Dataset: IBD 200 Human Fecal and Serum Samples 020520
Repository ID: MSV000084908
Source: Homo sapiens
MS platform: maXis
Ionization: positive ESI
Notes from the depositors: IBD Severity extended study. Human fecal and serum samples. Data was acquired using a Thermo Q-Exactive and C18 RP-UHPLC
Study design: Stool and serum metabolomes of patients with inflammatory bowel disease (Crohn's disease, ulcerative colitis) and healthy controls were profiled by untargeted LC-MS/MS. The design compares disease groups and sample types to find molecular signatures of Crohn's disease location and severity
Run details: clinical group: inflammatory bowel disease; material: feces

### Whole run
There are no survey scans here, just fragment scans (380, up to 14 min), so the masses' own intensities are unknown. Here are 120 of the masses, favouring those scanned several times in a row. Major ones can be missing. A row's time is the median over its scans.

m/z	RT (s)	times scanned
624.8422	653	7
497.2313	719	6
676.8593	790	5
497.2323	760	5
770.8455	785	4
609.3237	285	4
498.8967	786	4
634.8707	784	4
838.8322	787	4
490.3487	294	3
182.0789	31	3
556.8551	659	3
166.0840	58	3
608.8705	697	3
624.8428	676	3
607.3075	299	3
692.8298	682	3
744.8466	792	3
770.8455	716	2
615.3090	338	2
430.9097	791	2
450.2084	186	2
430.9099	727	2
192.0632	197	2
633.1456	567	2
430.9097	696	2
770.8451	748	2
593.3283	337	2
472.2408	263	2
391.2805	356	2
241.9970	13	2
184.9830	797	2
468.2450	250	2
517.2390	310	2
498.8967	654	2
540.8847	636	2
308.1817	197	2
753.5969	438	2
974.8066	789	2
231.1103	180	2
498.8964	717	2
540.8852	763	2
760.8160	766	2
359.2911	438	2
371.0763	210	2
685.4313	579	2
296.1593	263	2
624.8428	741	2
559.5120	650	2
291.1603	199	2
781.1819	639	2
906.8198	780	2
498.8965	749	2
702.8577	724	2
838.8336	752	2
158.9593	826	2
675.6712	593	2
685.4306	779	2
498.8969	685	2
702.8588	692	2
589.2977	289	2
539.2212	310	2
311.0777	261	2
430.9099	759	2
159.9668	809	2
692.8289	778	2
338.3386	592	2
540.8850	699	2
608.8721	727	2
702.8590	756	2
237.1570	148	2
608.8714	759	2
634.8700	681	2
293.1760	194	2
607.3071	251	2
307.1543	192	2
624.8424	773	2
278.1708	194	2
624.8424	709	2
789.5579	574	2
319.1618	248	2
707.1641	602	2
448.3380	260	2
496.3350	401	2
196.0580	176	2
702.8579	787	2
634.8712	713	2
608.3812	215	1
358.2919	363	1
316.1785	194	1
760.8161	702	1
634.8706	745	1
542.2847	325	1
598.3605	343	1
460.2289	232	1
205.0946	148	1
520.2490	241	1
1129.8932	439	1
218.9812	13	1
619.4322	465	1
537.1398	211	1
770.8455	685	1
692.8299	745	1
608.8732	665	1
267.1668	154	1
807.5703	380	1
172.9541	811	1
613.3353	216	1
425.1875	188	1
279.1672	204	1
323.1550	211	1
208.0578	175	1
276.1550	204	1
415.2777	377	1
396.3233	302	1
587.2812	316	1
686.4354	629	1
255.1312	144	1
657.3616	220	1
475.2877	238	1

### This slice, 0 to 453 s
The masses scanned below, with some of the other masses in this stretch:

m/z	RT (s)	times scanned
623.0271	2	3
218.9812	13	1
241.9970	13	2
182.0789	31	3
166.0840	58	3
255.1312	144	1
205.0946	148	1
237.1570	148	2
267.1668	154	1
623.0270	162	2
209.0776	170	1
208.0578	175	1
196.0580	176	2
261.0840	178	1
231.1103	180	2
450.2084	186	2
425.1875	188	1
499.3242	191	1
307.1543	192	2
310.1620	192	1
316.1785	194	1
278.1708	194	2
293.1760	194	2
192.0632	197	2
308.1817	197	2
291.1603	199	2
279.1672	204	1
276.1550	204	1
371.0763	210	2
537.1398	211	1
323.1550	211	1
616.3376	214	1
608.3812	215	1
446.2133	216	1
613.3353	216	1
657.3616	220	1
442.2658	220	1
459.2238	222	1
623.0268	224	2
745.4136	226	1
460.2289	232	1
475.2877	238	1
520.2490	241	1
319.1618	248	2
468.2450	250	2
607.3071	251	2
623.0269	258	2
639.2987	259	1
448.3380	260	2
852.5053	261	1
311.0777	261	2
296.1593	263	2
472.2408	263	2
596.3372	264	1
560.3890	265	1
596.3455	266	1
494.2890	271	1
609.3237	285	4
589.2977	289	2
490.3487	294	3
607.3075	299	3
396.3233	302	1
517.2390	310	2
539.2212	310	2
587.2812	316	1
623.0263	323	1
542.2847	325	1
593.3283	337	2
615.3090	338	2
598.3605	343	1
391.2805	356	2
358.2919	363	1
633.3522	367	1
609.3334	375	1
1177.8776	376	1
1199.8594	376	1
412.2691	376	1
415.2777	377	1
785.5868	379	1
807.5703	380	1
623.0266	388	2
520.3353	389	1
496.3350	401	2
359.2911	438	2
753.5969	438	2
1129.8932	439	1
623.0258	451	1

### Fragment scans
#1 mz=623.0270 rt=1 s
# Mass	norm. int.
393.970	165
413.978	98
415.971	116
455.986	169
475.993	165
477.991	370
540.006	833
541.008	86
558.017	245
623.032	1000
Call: Likely inorganic or metal-containing ion. Estimated probability 0.80.

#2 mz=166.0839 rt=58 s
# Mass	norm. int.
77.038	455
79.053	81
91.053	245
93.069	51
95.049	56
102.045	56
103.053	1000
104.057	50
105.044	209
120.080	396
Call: [M+H]+ of C9H11NO2; best candidate, uncertain: Phenylalanine, NC(Cc1ccccc1)C(=O)O. Estimated probability 0.67.
Possible structures for C9H11NO2 [M+H]+ (probability): Phenylalanine, NC(Cc1ccccc1)C(=O)O: 67% | other: 33%
Peak formulas, by exact mass: 120.080 C8H10N+ loss of CH2O2 | 103.053 C8H7+ loss of CH5NO2 | 95.049 C6H7O+ loss of C3H5NO | 93.069 C7H9+ loss of C2H3NO2 | 91.053 C7H7+ loss of C2H5NO2 | 79.053 C6H7+ loss of C3H5NO2 | 77.038 C6H5+ loss of C3H7NO2

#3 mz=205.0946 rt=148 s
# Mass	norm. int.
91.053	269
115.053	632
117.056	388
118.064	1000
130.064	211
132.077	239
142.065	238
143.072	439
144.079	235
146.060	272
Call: [M+H]+ of C11H12N2O2; best candidate, uncertain: Tryptophan, NC(Cc1c[nH]c2ccccc12)C(=O)O. Estimated probability 0.51.
Possible structures for C11H12N2O2 [M+H]+ (probability): Tryptophan, NC(Cc1c[nH]c2ccccc12)C(=O)O: 51% | other: 49%
Peak formulas, by exact mass: 146.060 C9H8NO+ loss of C2H5NO | 142.065 C10H8N+ loss of CH5NO2 | 130.064 C9H8N+ loss of C2H5NO2 | 118.064 C8H8N+ loss of C3H5NO2 | 115.053 C9H7+ loss of C2H6N2O2 | 91.053 C7H7+

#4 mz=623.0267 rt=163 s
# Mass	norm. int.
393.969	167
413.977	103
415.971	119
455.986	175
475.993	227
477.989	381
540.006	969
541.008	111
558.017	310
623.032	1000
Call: Likely inorganic or metal-containing ion. Estimated probability 0.80.

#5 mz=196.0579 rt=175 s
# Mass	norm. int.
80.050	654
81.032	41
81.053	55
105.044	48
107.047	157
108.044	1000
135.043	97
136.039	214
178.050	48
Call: [M+H]+ of C9H9NO4, probably N-Acetyl Mesalazine, CC(=O)Nc1ccc(O)c(C(=O)O)c1. Estimated probability 0.87. Class: Benzene and substituted derivatives.
Possible structures for C9H9NO4 [M+H]+ (probability): N-Acetyl Mesalazine, CC(=O)Nc1ccc(O)c(C(=O)O)c1: 87% | other: 13%
Peak formulas, by exact mass: 178.050 C9H8NO3+ loss of H2O | 136.039 C7H6NO2+ loss of C2H4O2 | 135.043 C8H7O2+ loss of CH3NO2 | 108.044 C6H6NO+ loss of C3H4O3 | 81.032 C5H5O+ | 80.050 C5H6N+

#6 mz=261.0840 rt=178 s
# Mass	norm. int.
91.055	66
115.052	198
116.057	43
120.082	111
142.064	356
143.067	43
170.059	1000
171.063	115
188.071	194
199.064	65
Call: [M+H]+ of C13H12N2O4; best candidate, uncertain: O=C(O)C1Cc2c([nH]c3ccccc23)C(C(=O)O)N1. Estimated probability 0.58.
Possible structures for C13H12N2O4 [M+H]+ (probability): O=C(O)C1Cc2c([nH]c3ccccc23)C(C(=O)O)N1: 58% | other: 42%
Peak formulas, by exact mass: 188.071 C11H10NO2+ loss of C2H3NO2 | 170.059 C11H8NO+ loss of C2H5NO3 | 142.064 C10H8N+ | 120.082 C8H10N+ | 91.055 C7H7+

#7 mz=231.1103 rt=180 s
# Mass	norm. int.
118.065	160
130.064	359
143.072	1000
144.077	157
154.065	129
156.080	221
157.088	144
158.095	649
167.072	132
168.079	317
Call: [M+H]+ of C13H14N2O2, probably Tetrahydroharman-3-carboxylic acid, CC1NC(C(=O)O)Cc2c1[nH]c1ccccc21. Estimated probability 0.72. Class: Harmala alkaloids.
Possible structures for C13H14N2O2 [M+H]+ (probability): Tetrahydroharman-3-carboxylic acid, CC1NC(C(=O)O)Cc2c1[nH]c1ccccc21: 72% | CC1c2c([nH]c3ccccc23)CNC1C(=O)O: 4% | other: 24%
Peak formulas, by exact mass: 168.079 C12H10N+ loss of CH5NO2 | 158.095 C11H12N+ loss of C2H3NO2 | 156.080 C11H10N+ loss of C2H5NO2 | 154.065 C11H8N+ loss of C2H7NO2 | 130.064 C9H8N+ indolylmethyl (quinolinium) | 118.065 C8H8N+

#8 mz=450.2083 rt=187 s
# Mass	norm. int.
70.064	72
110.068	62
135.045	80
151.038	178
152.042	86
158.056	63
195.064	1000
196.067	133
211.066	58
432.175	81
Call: Ion C23H32NO8+, likely [M]+ of C23H32NO8; structure open. This scan alone may not settle the call. Estimated probability 0.78.
Possible structures for C23H32NO8 [M]+ (probability): COc1cc(C(O)C(CO)Oc2ccc(C(=O)OCC[N+](C)(C)C)cc2OC)ccc1O (in silico): 14% | other: 86%
Peak formulas, by exact mass: 195.064 C10H11O4+ | 151.038 C8H7O3+ | 135.045 C8H7O2+ | 70.064 C4H8N+

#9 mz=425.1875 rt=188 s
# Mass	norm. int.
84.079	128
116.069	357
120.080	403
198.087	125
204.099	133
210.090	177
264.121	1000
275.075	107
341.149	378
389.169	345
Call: Tentative composition C20H29N2O8+. Estimated probability 0.68.
Possible structures for C20H28N2O8 [M+H]+ (probability): O=C(CNC(Cc1ccccc1)C(=O)N1CCCC1C(=O)O)C(O)C(O)C(O)CO (in silico): 17% | other: 83%
Peak formulas, by exact mass: 389.169 C20H25N2O6+ loss of 2 H2O | 341.149 C19H21N2O4+ | 275.075 C11H15O8+ | 264.121 C14H18NO4+ | 210.090 C14H12NO+ | 120.080 C8H10N+ | 116.069 C5H10NO2+

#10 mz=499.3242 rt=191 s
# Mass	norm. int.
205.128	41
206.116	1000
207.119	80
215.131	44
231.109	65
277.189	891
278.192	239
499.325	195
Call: [M+H]+ of C28H42N4O4; a weak lead is O=C(CCc1ccccc1O)NCCCNCCCCNCCCNC(=O)CCc1ccccc1O or something close to it. Estimated probability 0.51. Class: Phenols.
Possible structures for C28H42N4O4 [M+H]+ (probability): O=C(CCc1ccccc1O)NCCCNCCCCNCCCNC(=O)CCc1ccccc1O: 41% | O=C(CCc1ccc(O)cc1)NCCCNCCCCNCCCNC(=O)CCc1ccc(O)cc1: 27% | other: 32%
Peak formulas, by exact mass: 499.325 C28H43N4O4+ precursor | 231.109 C8H15N4O4+ | 205.128 C7H17N4O3+

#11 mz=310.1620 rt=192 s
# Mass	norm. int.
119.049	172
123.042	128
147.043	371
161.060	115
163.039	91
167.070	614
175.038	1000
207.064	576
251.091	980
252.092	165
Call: Ion formula C16H24NO5+; adduct and structure open. Estimated probability 0.97. Class: Cinnamic acids and derivatives.
Peak formulas, by exact mass: 251.091 C13H15O5+ loss of C3H9N | 207.064 C11H11O4+ | 167.070 C9H11O3+ | 163.039 C9H7O3+ | 161.060 C10H9O2+ | 147.043 C9H7O2+ | 123.042 C7H7O2+ | 119.049 C8H7O+

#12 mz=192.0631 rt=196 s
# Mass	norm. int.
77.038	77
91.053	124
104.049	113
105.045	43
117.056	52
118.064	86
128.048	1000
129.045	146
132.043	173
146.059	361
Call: [M+H]+ of C10H9NO3, probably (2-oxo-2,3-dihydro-1H-indol-3-yl)acetic acid, O=C(O)CC1C(O)=Nc2ccccc21. Estimated probability 0.85. Class: Indoles and derivatives.
Possible structures for C10H9NO3 [M+H]+ (probability): (2-oxo-2,3-dihydro-1H-indol-3-yl)acetic acid, O=C(O)CC1C(O)=Nc2ccccc21: 85% | other: 15%
Peak formulas, by exact mass: 146.059 C9H8NO+ loss of CH2O2 | 132.043 C8H6NO+ (piece *C1C(O)=Nc2ccccc21) | 128.048 C9H6N+ loss of CH2O2 + H2O | 118.064 C8H8N+ loss of C2H2O3 | 104.049 C7H6N+ loss of C3H4O3 | 91.053 C7H7+ benzyl/tropylium | 77.038 C6H5+ phenyl

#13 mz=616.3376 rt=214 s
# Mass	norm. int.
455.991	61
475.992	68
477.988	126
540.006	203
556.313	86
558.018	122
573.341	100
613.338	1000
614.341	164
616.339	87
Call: Tentative composition C27H47N6O10+. What was isolated is the M+1 isotope of that ion.

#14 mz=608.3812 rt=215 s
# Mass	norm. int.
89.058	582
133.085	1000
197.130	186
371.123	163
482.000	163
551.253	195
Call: [M+NH4]+ of C26H54O14, probably HO-PEG13-OH, OCCOCCOCCOCCOCCOCCOCCOCCOCCOCCOCCOCCOCCO. Estimated probability 0.82.
Possible structures for C26H54O14 [M+NH4]+ (probability): HO-PEG13-OH, OCCOCCOCCOCCOCCOCCOCCOCCOCCOCCOCCOCCOCCO: 82% | other: 18%
Peak formulas, by exact mass: 133.085 C6H13O3+ (piece *CCOCCOCCO) | 89.058 C4H9O2+ (piece *CCOCCO)

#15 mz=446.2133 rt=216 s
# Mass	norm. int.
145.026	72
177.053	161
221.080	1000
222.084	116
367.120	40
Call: Tentative composition C24H32NO7+. Estimated probability 0.73.
Peak formulas, by exact mass: 221.080 C12H13O4+ | 177.053 C10H9O3+

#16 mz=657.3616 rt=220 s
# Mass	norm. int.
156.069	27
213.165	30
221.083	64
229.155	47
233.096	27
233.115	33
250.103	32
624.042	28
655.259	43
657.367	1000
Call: [M+Na]+ of C28H58O15, probably HO-PEG14-OH, OCCOCCOCCOCCOCCOCCOCCOCCOCCOCCOCCOCCOCCOCCO. Estimated probability 0.75. Class: Organooxygen compounds. Another ion of the same compound would help confirm this.
Peak formulas, by exact mass: 657.367 C28H58NaO15+ precursor | 233.096 C17H13O+ | 221.083 C12H13O4+ | 213.165 C16H21+

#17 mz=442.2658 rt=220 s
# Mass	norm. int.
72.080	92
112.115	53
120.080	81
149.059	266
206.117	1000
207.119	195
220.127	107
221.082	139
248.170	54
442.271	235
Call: Ion C25H36N3O4+, likely [M+H]+ of C25H35N3O4; structure open. Estimated probability 0.80. Class: Phenols.
Possible structures for C25H35N3O4 [M+H]+ (probability): O=C(CCc1ccc(O)cc1)NCCCCNCCCNC(=O)CCc1ccc(O)cc1 (in silico): 9% | NCCCCN(CCCNC(=O)CCc1ccc(O)cc1)C(=O)CCc1ccc(O)cc1 (in silico): 8% | other: 83%
Peak formulas, by exact mass: 442.271 C25H36N3O4+ precursor | 221.082 C12H13O4+ | 220.127 C8H18N3O4+ | 206.117 C12H16NO2+ | 149.059 C9H9O2+ | 120.080 C8H10N+ | 72.080 C4H10N+

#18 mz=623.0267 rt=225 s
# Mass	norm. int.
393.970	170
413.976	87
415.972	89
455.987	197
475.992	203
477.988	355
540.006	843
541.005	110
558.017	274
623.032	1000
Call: Likely inorganic or metal-containing ion. Estimated probability 0.80.

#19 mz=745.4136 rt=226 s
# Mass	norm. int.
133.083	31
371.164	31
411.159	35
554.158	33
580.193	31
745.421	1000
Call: Tentative composition C32H66NaO17+. Another ion of the same compound would help confirm this.

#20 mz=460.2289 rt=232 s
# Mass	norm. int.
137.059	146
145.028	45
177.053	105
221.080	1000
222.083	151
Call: Tentative composition C25H34NO7+. Estimated probability 0.66.
Possible structures for C25H34NO7 [M]+ (probability): COc1cc(CC(CO)Oc2ccc(C=CC(=O)OCC[N+](C)(C)C)cc2OC)ccc1O (in silico): 11% | other: 89%
Peak formulas, by exact mass: 221.080 C12H13O4+ | 177.053 C10H9O3+ | 145.028 C9H5O2+ | 137.059 C8H9O2+

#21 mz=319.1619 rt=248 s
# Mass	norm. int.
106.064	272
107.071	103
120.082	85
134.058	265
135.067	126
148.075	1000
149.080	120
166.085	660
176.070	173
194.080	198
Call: Ion C17H23N2O4+, likely [M+H]+ of C17H22N2O4; structure open. Estimated probability 0.86.
Peak formulas, by exact mass: 194.080 C10H12NO3+ | 176.070 C10H10NO2+ | 166.085 C9H12NO2+ | 148.075 C9H10NO+ | 134.058 C8H8NO+ | 120.082 C8H10N+ | 107.071 C4H11O3+ | 106.064 C7H8N+

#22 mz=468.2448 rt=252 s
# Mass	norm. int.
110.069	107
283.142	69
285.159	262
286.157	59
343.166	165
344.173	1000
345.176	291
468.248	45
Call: Tentative composition C33H30N3+. May be an in-source fragment. Much of the strong signal is not assigned to this ion.

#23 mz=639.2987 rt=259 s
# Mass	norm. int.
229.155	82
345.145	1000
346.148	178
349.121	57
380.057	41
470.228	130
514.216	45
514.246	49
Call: Ion C33H43N4O9+, likely [M+H]+ of C33H42N4O9; structure open. Estimated probability 0.75. Class: Tetrapyrroles and derivatives.
Peak formulas, by exact mass: 514.246 C28H36NO8+ | 229.155 C11H21N2O3+

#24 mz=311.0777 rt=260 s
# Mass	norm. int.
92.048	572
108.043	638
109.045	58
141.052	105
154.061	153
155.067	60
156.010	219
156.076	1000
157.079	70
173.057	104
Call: [M+H]+ of C12H14N4O4S, probably Sulfadimethoxine, COc1cc(NS(=O)(=O)c2ccc(N)cc2)nc(OC)n1. Estimated probability 0.77. Class: Benzene and substituted derivatives.
Possible structures for C12H14N4O4S [M+H]+ (probability): Sulfadimethoxine, COc1cc(NS(=O)(=O)c2ccc(N)cc2)nc(OC)n1: 77% | sulphamoprine, COc1cc(OC)nc(NS(=O)(=O)c2ccc(N)cc2)n1: 9% | Sulfadoxine, COc1ncnc(NS(=O)(=O)c2ccc(N)cc2)c1OC: 5% | other: 9%
Peak formulas, by exact mass: 173.057 C6H9N2O4+ | 156.076 C6H10N3O2+ (piece *Nc1cc(OC)nc(OC)n1) | 154.061 C6H8N3O2+ (piece *Nc1cc(OC)nc(OC)n1) | 108.043 C6H6NO+ | 92.048 C6H6N+ (piece *c1ccc(N)cc1)

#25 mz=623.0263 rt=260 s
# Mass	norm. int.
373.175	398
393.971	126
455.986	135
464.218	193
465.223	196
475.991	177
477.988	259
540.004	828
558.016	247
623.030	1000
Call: Likely inorganic or metal-containing ion. Estimated probability 0.80.

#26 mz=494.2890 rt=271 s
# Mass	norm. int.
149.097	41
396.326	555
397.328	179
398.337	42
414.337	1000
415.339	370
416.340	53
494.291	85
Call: Tentative composition C27H44NO5S+. This scan alone may not settle the call. Estimated probability 0.62.
Peak formulas, by exact mass: 494.291 C27H44NO5S+ precursor | 414.337 C27H44NO2+ loss of SO3 | 398.337 C27H44NO+ loss of O4S | 396.326 C27H42NO+ loss of H2O4S | 149.097 C10H13O+

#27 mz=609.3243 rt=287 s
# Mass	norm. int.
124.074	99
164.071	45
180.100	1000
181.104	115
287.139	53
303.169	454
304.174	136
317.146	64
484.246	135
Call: Ion C33H45N4O7+, likely [M+H]+ of C33H44N4O7; structure open. Estimated probability 0.86. Class: Tetrapyrroles and derivatives.
Peak formulas, by exact mass: 287.139 C16H19N2O3+ | 164.071 C9H10NO2+

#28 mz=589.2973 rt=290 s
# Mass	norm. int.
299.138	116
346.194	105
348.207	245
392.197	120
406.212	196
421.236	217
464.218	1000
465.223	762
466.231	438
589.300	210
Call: Ion C33H41N4O6+, likely [M+H]+ of C33H40N4O6; structure open. Estimated probability 0.87. Class: Tetrapyrroles and derivatives.
Possible structures for C33H40N4O6 [M+H]+ (probability): CC=C1C(=CC2=NC(=Cc3[nH]c(CC4NC(=O)C(CC)=C4C)c(C)c3CCC(=O)O)C(CCC(=O)O)=C2C)NC(=O)C1C (in silico): 13% | other: 87%
Peak formulas, by exact mass: 589.300 C33H41N4O6+ precursor | 466.231 C26H32N3O5+ | 465.223 C28H33O6+ | 348.207 C22H26N3O+

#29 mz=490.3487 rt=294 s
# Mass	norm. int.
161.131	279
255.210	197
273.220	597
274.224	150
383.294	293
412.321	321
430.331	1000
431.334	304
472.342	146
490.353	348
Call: Tentative composition C29H48NO5+. This scan alone may not settle the call. Estimated probability 0.64.
Peak formulas, by exact mass: 490.353 C29H48NO5+ precursor | 472.342 C29H46NO4+ loss of H2O | 430.331 C27H44NO3+ loss of C2H4O2 | 412.321 C27H42NO2+ loss of C2H6O3 | 383.294 C26H39O2+ | 273.220 C19H29O+ | 255.210 C19H27+ | 161.131 C12H17+

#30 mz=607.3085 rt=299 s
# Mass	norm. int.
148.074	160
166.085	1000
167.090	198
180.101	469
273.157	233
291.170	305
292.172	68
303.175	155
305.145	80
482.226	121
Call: Ion C33H43N4O7+, likely [M+H]+ of C33H42N4O7; structure open. Estimated probability 0.71. Class: Tetrapyrroles and derivatives.
Peak formulas, by exact mass: 482.226 C26H32N3O6+ | 305.145 C11H21N4O6+ | 303.175 C22H23O+ | 291.170 C16H23N2O3+ | 180.101 C10H14NO2+ | 166.085 C9H12NO2+

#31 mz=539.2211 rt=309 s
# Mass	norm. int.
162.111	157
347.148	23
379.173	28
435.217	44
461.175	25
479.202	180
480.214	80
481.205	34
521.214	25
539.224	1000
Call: Ion C28H36NaO9+, likely [M+Na]+ of C28H36O9; structure open. Another ion of the same compound would help confirm this. Estimated probability 0.86.
Peak formulas, by exact mass: 539.224 C28H36NaO9+ precursor | 521.214 C28H34NaO8+ loss of H2O | 479.202 C26H32NaO7+ loss of C2H4O2 | 461.175 C22H30NaO9+ loss of C6H6

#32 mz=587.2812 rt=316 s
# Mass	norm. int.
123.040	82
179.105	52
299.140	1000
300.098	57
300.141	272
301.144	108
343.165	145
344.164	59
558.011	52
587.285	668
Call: Tentative composition C33H39N4O6+. This scan alone may not settle the call. Estimated probability 0.69.
Possible structures for C33H38N4O6 [M+H]+ (probability): CC=C1C(=Cc2[nH]c(C=c3[nH]c(=CC4=NC(=O)C(CC)=C4C)c(C)c3CCC(=O)O)c(CCC(=O)O)c2C)N=C(O)C1C: 18% | CCC1=C(C)C(C=c2[nH]c(=Cc3[nH]c(C=C4NC(=O)C(C)=C4CC)c(C)c3CCC(=O)O)c(CCC(=O)O)c2C)=NC1=O: 6% | other: 76%
Peak formulas, by exact mass: 587.285 C33H39N4O6+ precursor | 123.040 C2H7N2O4+

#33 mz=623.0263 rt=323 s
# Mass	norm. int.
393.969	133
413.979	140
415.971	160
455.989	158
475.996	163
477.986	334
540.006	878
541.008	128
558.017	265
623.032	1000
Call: Likely inorganic or metal-containing ion. Estimated probability 0.80.

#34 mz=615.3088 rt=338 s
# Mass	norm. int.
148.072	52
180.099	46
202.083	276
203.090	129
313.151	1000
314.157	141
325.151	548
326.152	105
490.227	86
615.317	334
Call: [M+Na]+ of C33H44N4O6, probably Urobilinogen, CCC1=C(C)C(Cc2[nH]c(Cc3[nH]c(CC4NC(=O)C(C)=C4CC)c(C)c3CCC(=O)O)c(CCC(=O)O)c2C)NC1=O. Estimated probability 0.71. Class: Tetrapyrroles and derivatives.
Possible structures for C33H44N4O6 [M+Na]+ (probability): Urobilinogen, CCC1=C(C)C(Cc2[nH]c(Cc3[nH]c(CC4NC(=O)C(C)=C4CC)c(C)c3CCC(=O)O)c(CCC(=O)O)c2C)NC1=O: 71% | CCC1=C(C)C(Cc2[nH]c(Cc3[nH]c(CC4NC(=O)C(CC)=C4C)c(C)c3CCC(=O)O)c(CCC(=O)O)c2C)NC1=O: 8% | other: 21%

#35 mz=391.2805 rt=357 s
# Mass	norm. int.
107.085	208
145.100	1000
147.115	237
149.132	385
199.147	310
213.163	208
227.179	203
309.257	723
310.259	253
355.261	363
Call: [M+H]+ of C24H38O4; best candidate, uncertain: 12-Ketolithocholic acid, CC(CCC(=O)O)C1CCC2C3CCC4CC(O)CCC4(C)C3CC(=O)C12C. Estimated probability 0.56. Class: Steroids and steroid derivatives.
Possible structures for C24H38O4 [M+H]+ (probability): 12-Ketolithocholic acid, CC(CCC(=O)O)C1CCC2C3CCC4CC(O)CCC4(C)C3CC(=O)C12C: 56% | CC(CC(O)C(=O)O)C1CCC2C3CCC4CCCCC4(C)C3CC(=O)C12C: 5% | 7beta-Hydroxy-12-oxo-5beta-cholan-24-oic Acid, CC(CCC(=O)O)C1CCC2C3C(O)CC4CCCCC4(C)C3CC(=O)C12C: 4% | other: 35%
Peak formulas, by exact mass: 355.261 C24H35O2+ loss of 2 H2O | 309.257 C23H33+ | 227.179 C17H23+ | 213.163 C16H21+ | 199.147 C15H19+ | 149.132 C11H17+ | 147.115 C11H15+ | 145.100 C11H13+ | 107.085 C8H11+

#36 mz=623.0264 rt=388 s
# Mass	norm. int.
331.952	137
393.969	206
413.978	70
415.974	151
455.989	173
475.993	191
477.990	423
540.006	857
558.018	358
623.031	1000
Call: Likely inorganic or metal-containing ion. Estimated probability 0.80.

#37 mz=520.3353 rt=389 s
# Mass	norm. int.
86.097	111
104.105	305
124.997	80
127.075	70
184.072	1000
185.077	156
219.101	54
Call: Tentatively the lipid LPC 18:2 (C26H50NO7P, [M+H]+). Estimated probability 0.66.
Peak formulas, by exact mass: 219.101 C13H15O3+ | 184.072 C5H15NO4P+ | 127.075 C7H11O2+ | 86.097 C5H12N+

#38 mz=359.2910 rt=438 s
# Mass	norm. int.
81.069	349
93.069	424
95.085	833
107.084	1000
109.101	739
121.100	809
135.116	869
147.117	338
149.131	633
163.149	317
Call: [M+H-H2O]+ of C24H40O3; best candidate, uncertain: Lithocholic acid, CC(CCC(=O)O)C1CCC2C3CCC4CC(O)CCC4(C)C3CCC12C. Estimated probability 0.59. Class: Steroids and steroid derivatives.
Possible structures for C24H40O3 [M+H-H2O]+ (probability): Lithocholic acid, CC(CCC(=O)O)C1CCC2C3CCC4CC(O)CCC4(C)C3CCC12C: 59% | CC(CCC(=O)O)C1CCC2C3CCC4CCCC(O)C4(C)C3CCC12C: 4% | 7alpha-Hydroxy-5beta-cholan-24-oic Acid, CC(CCC(=O)O)C1CCC2C3C(O)CC4CCCCC4(C)C3CCC12C: 3% | other: 34%
Peak formulas, by exact mass: 163.149 C12H19+ | 149.131 C11H17+ | 147.117 C11H15+ | 135.116 C10H15+ | 121.100 C9H13+ | 109.101 C8H13+ | 107.084 C8H11+ | 95.085 C7H11+ | 93.069 C7H9+ | 81.069 C6H9+

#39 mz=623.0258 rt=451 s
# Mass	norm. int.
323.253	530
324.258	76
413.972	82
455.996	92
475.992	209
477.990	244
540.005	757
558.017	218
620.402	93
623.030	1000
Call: Likely inorganic or metal-containing ion. This scan alone may not settle the call. Estimated probability 0.75.

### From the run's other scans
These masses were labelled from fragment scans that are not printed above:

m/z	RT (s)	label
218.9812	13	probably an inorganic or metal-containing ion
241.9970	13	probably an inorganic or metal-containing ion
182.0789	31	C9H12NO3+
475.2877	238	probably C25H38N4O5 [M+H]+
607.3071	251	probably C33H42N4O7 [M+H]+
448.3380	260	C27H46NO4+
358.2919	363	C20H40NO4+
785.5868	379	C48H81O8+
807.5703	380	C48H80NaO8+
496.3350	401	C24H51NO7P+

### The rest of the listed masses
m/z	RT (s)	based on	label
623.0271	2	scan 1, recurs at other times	probably an inorganic or metal-containing ion (perhaps background, or a peak's tail)
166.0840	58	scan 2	tentatively Phenylalanine, C9H11NO2 [M+H]+
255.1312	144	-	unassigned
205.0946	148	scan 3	tentatively Tryptophan, C11H12N2O2 [M+H]+
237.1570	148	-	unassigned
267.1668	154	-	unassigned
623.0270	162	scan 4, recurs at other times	probably an inorganic or metal-containing ion (perhaps background, or a peak's tail)
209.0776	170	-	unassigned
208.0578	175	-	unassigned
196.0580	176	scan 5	likely N-Acetyl Mesalazine, C9H9NO4 [M+H]+
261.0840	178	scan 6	tentatively O=C(O)C1Cc2c([nH]c3ccccc23)C(C(=O)O)N1, C13H12N2O4 [M+H]+
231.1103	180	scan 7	likely Tetrahydroharman-3-carboxylic acid, C13H14N2O2 [M+H]+
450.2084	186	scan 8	probably C23H32NO8 [M]+
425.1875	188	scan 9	tentatively C20H29N2O8+
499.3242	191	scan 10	tentatively O=C(CCc1ccccc1O)NCCCNCCCCNCCCNC(=O)CCc1ccccc1O or an isomer, C28H42N4O4 [M+H]+
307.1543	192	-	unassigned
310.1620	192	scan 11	C16H24NO5+
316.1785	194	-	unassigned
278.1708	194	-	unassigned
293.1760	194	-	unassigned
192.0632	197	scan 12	likely (2-oxo-2,3-dihydro-1H-indol-3-yl)acetic acid, C10H9NO3 [M+H]+
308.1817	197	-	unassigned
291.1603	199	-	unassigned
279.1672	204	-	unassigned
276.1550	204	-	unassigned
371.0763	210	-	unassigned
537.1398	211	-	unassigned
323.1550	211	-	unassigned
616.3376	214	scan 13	perhaps an isotope peak of C27H47N6O10+
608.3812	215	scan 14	likely HO-PEG13-OH, C26H54O14 [M+NH4]+, usually a lab contaminant
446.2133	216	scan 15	tentatively C24H32NO7+
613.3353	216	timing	probably [M+Na]+ of the molecule that gives 608.3812 (likely HO-PEG13-OH), usually a lab contaminant
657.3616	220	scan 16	likely HO-PEG14-OH, C28H58O15 [M+Na]+, usually a lab contaminant
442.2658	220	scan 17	probably C25H35N3O4 [M+H]+
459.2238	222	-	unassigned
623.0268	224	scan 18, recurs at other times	probably an inorganic or metal-containing ion (perhaps background, or a peak's tail)
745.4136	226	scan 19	tentatively C32H66NaO17+
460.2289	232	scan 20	tentatively C25H34NO7+
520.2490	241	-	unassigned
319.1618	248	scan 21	probably C17H22N2O4 [M+H]+
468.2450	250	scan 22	tentatively C33H30N3+ (the spectrum may be mixed)
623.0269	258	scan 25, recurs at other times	probably an inorganic or metal-containing ion (perhaps background, or a peak's tail)
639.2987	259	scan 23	probably C33H42N4O9 [M+H]+
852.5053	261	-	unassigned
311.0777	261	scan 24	likely Sulfadimethoxine, C12H14N4O4S [M+H]+, often an added standard
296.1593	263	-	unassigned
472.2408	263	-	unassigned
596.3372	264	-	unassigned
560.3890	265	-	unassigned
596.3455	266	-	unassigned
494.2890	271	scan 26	tentatively C27H44NO5S+
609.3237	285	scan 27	probably C33H44N4O7 [M+H]+
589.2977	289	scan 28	probably C33H40N4O6 [M+H]+
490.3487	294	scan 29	tentatively C29H48NO5+
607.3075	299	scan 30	probably C33H42N4O7 [M+H]+
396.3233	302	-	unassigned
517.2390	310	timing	probably [M+H]+ of the molecule that gives 539.2212 (C28H36O9)
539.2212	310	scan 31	probably C28H36O9 [M+Na]+
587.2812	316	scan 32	tentatively C33H39N4O6+
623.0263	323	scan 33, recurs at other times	probably an inorganic or metal-containing ion (perhaps background, or a peak's tail)
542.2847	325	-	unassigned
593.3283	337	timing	probably [M+H]+ of the molecule that gives 615.3090 (likely Urobilinogen)
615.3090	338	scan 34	likely Urobilinogen, C33H44N4O6 [M+Na]+
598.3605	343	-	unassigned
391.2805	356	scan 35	tentatively 12-Ketolithocholic acid, C24H38O4 [M+H]+
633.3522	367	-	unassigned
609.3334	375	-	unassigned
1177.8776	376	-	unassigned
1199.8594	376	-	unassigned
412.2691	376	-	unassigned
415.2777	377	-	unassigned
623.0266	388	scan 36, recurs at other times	probably an inorganic or metal-containing ion (perhaps background, or a peak's tail)
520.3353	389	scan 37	tentatively LPC 18:2, C26H50NO7P [M+H]+
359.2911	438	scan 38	tentatively Lithocholic acid, C24H40O3 [M+H-H2O]+
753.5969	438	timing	probably [2M+H]+ of the molecule that gives 359.2911 (tentatively Lithocholic acid)
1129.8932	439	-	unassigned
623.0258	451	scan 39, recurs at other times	probably an inorganic or metal-containing ion (perhaps background, or a peak's tail)

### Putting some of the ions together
- At 215 s, 2 masses probably come from one molecule, likely HO-PEG13-OH (C26H54O14), usually a lab contaminant: 608.3812 [M+NH4]+ and 613.3353 [M+Na]+.
- At 310 s, 2 masses probably come from one molecule, C28H36O9: 539.2212 [M+Na]+ and 517.2390 [M+H]+.
- At 338 s, 2 masses probably come from one molecule, likely Urobilinogen (C33H44N4O6): 615.3090 [M+Na]+ and 593.3283 [M+H]+.
- At 438 s, 2 masses probably come from one molecule, tentatively Lithocholic acid (C24H40O3): 359.2911 [M+H-H2O]+ and 753.5969 [2M+H]+.